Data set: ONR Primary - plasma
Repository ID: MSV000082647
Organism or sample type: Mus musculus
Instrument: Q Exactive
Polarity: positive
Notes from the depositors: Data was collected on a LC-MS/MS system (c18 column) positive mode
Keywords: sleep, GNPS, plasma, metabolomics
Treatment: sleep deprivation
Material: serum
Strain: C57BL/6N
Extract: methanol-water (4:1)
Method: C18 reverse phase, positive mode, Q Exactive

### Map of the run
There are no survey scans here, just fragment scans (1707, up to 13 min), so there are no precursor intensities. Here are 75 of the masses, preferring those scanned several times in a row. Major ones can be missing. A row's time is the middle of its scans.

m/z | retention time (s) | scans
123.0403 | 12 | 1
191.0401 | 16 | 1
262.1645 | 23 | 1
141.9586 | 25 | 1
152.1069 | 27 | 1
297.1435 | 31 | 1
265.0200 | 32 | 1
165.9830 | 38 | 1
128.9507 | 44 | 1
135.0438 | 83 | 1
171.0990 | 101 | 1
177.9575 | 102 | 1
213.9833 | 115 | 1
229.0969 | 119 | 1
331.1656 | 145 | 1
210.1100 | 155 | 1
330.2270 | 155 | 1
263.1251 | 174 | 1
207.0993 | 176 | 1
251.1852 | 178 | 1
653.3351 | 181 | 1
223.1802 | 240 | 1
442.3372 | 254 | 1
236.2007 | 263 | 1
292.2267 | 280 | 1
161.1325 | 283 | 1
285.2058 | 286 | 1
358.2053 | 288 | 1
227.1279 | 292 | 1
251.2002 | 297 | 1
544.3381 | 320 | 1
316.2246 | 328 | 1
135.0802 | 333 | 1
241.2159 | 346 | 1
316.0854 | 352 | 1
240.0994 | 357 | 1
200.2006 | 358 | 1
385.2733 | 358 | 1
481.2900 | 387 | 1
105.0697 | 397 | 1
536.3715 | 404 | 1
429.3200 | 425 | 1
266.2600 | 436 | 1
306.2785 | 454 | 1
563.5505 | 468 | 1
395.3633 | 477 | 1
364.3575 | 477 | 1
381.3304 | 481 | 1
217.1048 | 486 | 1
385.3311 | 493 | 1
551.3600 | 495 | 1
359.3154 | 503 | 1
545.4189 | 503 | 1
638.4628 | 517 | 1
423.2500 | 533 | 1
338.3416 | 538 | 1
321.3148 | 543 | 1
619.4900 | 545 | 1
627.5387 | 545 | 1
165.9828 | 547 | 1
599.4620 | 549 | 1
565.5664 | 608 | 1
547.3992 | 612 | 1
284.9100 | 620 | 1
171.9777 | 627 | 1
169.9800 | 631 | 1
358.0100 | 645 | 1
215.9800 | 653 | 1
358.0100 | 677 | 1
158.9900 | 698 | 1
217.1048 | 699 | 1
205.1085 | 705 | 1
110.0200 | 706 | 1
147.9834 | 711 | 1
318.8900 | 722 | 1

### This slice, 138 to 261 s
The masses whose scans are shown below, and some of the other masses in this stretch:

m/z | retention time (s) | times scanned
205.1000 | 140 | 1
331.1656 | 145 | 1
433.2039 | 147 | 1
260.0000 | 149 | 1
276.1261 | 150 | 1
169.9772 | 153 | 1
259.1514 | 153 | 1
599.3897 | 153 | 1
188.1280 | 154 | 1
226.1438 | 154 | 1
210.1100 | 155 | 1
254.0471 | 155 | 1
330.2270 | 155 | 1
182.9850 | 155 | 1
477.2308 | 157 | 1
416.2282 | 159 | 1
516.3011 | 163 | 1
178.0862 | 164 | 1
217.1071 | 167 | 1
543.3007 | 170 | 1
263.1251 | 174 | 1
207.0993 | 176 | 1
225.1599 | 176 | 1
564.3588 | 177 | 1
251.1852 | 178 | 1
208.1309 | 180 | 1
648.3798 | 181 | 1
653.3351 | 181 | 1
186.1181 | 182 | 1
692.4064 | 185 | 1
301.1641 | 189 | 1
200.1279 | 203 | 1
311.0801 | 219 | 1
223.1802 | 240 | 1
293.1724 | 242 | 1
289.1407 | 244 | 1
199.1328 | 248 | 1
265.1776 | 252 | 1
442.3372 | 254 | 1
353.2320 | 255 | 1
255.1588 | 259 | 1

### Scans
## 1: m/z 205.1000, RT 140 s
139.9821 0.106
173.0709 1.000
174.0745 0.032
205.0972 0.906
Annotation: Ion C11H13N2O2+, likely [M+H]+ of C11H12N2O2; structure open.
Peak assignments:
- 205.0972: C11H13N2O2+ precursor
- 173.0709: C10H9N2O+ loss of CH4O

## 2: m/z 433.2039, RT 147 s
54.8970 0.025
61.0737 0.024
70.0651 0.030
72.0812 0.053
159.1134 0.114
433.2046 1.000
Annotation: Formula candidates: C16H29N6O8+, score 0.11. Fragments with one fitting formula: 159.1134 C7H15N2O2+, 72.0812 C4H10N+, 70.0651 C4H8N+. Often a marker: 70.0651 (proline immonium); isomers are possible.

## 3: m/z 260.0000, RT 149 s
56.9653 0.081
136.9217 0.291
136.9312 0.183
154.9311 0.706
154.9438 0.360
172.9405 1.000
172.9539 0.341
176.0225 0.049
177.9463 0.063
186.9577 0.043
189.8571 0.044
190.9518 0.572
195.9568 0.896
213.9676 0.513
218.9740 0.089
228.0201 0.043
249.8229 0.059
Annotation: Reads as inorganic or metal-containing ion.

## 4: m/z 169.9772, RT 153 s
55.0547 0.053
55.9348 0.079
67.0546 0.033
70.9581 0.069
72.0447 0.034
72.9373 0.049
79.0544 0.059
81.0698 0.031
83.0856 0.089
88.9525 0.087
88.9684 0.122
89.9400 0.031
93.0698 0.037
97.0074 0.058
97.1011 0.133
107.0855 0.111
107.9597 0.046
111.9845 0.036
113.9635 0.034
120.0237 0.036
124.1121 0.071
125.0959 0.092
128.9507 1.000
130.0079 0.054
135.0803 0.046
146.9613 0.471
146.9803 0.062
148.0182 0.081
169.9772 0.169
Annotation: Reads as iron adduct ion (FeC4H6N2O2+).

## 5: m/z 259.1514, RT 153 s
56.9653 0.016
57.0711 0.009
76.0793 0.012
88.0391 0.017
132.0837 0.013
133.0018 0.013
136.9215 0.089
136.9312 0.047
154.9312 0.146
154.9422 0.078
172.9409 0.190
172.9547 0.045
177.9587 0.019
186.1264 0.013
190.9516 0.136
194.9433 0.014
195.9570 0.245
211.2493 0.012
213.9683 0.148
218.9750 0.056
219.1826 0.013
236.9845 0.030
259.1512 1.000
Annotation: Reads as inorganic or metal-containing ion.

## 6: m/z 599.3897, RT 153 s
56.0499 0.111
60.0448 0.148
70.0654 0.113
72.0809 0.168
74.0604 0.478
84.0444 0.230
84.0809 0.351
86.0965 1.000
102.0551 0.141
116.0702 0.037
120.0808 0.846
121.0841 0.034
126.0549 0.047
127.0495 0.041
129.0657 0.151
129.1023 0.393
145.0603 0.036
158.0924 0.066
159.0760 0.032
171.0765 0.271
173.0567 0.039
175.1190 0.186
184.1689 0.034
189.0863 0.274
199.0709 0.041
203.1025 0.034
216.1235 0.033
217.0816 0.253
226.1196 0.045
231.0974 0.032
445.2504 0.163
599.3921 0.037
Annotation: Formula candidates: C31H55N2O9+, score 0.40. Fragments with one fitting formula: 171.0765 C7H11N2O3+, 158.0924 C6H12N3O2+, 129.1023 C6H13N2O+, 129.0657 C5H9N2O2+, 120.0808 C8H10N+, 102.0551 C4H8NO2+, 86.0965 C5H12N+, 84.0809 C5H10N+, 84.0444 C4H6NO+, 74.0604 C3H8NO+, 72.0809 C4H10N+, 70.0654 C4H8N+, 60.0448 C2H6NO+, 56.0499 C3H6N+. Often a marker: 120.0808 (phenylalanine immonium), 86.0965 (leucine or isoleucine immonium), 84.0809 (lysine or pipecolate immonium); isomers are possible.

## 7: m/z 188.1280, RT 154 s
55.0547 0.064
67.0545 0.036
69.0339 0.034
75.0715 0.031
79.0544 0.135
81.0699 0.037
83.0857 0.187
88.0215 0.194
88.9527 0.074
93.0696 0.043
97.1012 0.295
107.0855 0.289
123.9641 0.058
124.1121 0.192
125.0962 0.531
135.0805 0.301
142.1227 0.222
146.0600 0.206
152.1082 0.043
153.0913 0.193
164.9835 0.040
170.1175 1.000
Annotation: [M+H]+ of C9H17NO3; best candidate, uncertain: 9-amino-9-oxononanoic acid, NC(=O)CCCCCCCC(=O)O.
Ranked candidates for C9H17NO3 [M+H]+:
- 9-amino-9-oxononanoic acid, NC(=O)CCCCCCCC(=O)O, p=0.51
- 8-amino-7-oxononanoic acid, CC(N)C(=O)CCCCCC(=O)O, p=0.07
- 8-amino-2-methyl-8-oxooctanoic acid, CC(CCCCCC(N)=O)C(=O)O, p=0.05
- none of these, p=0.37
Peak assignments:
- 170.1175: C9H16NO2+ loss of H2O
- 153.0913: C9H13O2+ loss of H2O + NH3
- 142.1227: C8H16NO+ loss of CH2O2
- 135.0805: C9H11O+ loss of 2 H2O + NH3
- 125.0962: C8H13O+ loss of CH5NO2
- 124.1121: C8H14N+ loss of CH2O2 + H2O
- 107.0855: C8H11+
- 97.1012: C7H13+ loss of C2H5NO3
- 93.0696: C7H9+
- 83.0857: C6H11+
- 79.0544: C6H7+
- 55.0547: C4H7+

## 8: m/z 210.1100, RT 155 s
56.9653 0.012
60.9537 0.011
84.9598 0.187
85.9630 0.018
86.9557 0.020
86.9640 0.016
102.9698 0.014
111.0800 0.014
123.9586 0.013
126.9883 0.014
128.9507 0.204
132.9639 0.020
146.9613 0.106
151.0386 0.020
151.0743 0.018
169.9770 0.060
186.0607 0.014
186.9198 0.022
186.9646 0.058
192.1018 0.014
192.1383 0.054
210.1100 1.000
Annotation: Comes out with scan 7, and together they fit one molecule, C9H17NO3, as [M+H]+ there and [M+Na]+ here. So this ion is probably C9H17NNaO3+.

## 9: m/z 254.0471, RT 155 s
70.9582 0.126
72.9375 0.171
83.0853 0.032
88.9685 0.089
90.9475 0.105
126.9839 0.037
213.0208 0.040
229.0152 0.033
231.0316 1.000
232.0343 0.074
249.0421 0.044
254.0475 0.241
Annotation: Reads as iron adduct ion (FeC10H16NO3+).

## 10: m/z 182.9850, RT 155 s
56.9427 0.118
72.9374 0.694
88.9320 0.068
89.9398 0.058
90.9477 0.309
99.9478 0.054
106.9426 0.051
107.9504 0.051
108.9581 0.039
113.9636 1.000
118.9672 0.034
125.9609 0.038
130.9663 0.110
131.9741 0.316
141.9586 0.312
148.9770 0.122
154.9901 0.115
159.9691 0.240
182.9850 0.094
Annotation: Reads as inorganic or metal-containing ion.

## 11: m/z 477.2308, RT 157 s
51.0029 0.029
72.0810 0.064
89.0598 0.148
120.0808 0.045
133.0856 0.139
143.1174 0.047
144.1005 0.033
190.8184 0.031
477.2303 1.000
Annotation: Fragments with one fitting formula: 133.0856 C6H13O3+, 120.0808 C8H10N+, 89.0598 C4H9O2+, 72.0810 C4H10N+. Often a marker: 133.0856 (polyethylene glycol unit), 120.0808 (phenylalanine immonium), 89.0598 (polyethylene glycol unit); isomers are possible.

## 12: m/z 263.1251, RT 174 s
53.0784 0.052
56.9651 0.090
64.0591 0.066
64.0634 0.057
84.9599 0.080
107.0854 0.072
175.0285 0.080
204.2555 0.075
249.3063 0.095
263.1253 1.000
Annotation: Best ion formula, uncertain: C13H20NaO4+. Another ion of the same compound would help confirm this.

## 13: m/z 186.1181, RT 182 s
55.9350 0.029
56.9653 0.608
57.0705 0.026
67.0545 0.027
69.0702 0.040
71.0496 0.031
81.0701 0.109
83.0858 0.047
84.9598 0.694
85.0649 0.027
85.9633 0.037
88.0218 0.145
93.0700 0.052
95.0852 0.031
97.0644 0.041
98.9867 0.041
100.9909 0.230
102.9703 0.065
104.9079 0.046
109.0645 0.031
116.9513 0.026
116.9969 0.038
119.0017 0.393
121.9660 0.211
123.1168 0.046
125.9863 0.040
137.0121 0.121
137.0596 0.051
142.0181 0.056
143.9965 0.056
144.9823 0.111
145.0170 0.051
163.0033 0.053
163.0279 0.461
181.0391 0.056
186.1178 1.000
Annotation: Fragments with one fitting formula: 123.1168 C9H15+.

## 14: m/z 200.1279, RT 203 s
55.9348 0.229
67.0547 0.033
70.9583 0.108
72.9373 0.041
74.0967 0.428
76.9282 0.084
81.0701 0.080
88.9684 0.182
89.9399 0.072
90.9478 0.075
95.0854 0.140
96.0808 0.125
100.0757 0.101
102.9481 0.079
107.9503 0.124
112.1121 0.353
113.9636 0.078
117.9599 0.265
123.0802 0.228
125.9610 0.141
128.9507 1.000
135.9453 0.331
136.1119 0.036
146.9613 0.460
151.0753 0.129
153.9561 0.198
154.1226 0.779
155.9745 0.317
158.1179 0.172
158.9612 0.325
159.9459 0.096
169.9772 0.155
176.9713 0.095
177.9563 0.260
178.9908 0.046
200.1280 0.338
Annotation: Composition C10H18NO3+; not identified further. This scan alone may not settle the call. Some main peaks are unassigned, so the spectrum may be mixed.

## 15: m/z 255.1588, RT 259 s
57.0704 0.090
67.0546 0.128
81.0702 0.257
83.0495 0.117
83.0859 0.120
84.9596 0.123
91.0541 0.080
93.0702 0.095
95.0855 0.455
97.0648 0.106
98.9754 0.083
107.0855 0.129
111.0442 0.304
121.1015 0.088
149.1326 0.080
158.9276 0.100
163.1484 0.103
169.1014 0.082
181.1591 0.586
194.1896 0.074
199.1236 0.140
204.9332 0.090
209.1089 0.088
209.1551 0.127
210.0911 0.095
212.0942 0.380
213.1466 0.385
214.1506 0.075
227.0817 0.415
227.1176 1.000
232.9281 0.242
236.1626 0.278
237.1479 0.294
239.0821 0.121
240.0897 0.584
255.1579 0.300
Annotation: Best ion formula, uncertain: C14H23O4+.

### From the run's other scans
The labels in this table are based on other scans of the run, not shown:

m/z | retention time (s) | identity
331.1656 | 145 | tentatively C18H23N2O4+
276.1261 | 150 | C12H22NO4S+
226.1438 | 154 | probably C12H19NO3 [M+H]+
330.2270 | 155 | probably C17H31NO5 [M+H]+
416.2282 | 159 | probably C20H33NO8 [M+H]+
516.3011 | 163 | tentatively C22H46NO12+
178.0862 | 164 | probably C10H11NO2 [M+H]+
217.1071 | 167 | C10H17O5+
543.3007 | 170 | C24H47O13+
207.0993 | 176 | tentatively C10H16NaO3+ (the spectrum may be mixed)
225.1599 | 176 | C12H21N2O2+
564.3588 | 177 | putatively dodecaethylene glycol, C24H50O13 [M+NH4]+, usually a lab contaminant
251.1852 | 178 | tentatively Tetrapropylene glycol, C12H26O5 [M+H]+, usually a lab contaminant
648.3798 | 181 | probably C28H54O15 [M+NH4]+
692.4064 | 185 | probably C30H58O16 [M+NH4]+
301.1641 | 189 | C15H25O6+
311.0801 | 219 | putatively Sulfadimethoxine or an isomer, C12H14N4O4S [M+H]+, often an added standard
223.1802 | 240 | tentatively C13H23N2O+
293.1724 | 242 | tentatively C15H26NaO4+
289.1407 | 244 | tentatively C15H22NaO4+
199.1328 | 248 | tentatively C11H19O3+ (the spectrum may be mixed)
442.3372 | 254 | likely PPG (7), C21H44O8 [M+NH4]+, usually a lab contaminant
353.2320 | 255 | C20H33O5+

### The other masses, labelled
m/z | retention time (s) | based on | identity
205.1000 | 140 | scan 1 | probably C11H12N2O2 [M+H]+
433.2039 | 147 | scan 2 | not assigned
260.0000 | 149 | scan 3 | probably an inorganic or metal-containing ion
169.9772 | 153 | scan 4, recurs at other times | probably an iron adduct ion (perhaps background, or a peak's tail)
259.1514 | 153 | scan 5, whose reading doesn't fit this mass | not assigned
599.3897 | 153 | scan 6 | not assigned
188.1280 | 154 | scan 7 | tentatively 9-amino-9-oxononanoic acid, C9H17NO3 [M+H]+
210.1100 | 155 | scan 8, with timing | probably [M+Na]+ of the molecule that gives 188.1280 (tentatively 9-amino-9-oxononanoic acid)
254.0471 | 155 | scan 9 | probably an iron adduct ion
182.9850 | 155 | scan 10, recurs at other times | probably an inorganic or metal-containing ion (perhaps background, or a peak's tail)
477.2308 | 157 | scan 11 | not assigned
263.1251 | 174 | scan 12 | tentatively C13H20NaO4+
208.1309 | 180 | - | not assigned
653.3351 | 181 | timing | probably [M+Na]+ of the molecule that gives 648.3798 (C28H54O15)
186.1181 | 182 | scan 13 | not assigned
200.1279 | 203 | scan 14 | probably C10H18NO3+ (the spectrum may be mixed)
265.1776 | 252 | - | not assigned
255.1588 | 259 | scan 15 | tentatively C14H23O4+

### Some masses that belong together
- At 154 s, 2 masses probably come from one molecule, tentatively 9-amino-9-oxononanoic acid (C9H17NO3): 188.1280 [M+H]+ and 210.1100 [M+Na]+.
- At 181 s, 2 masses probably come from one molecule, C28H54O15: 648.3798 [M+NH4]+ and 653.3351 [M+Na]+.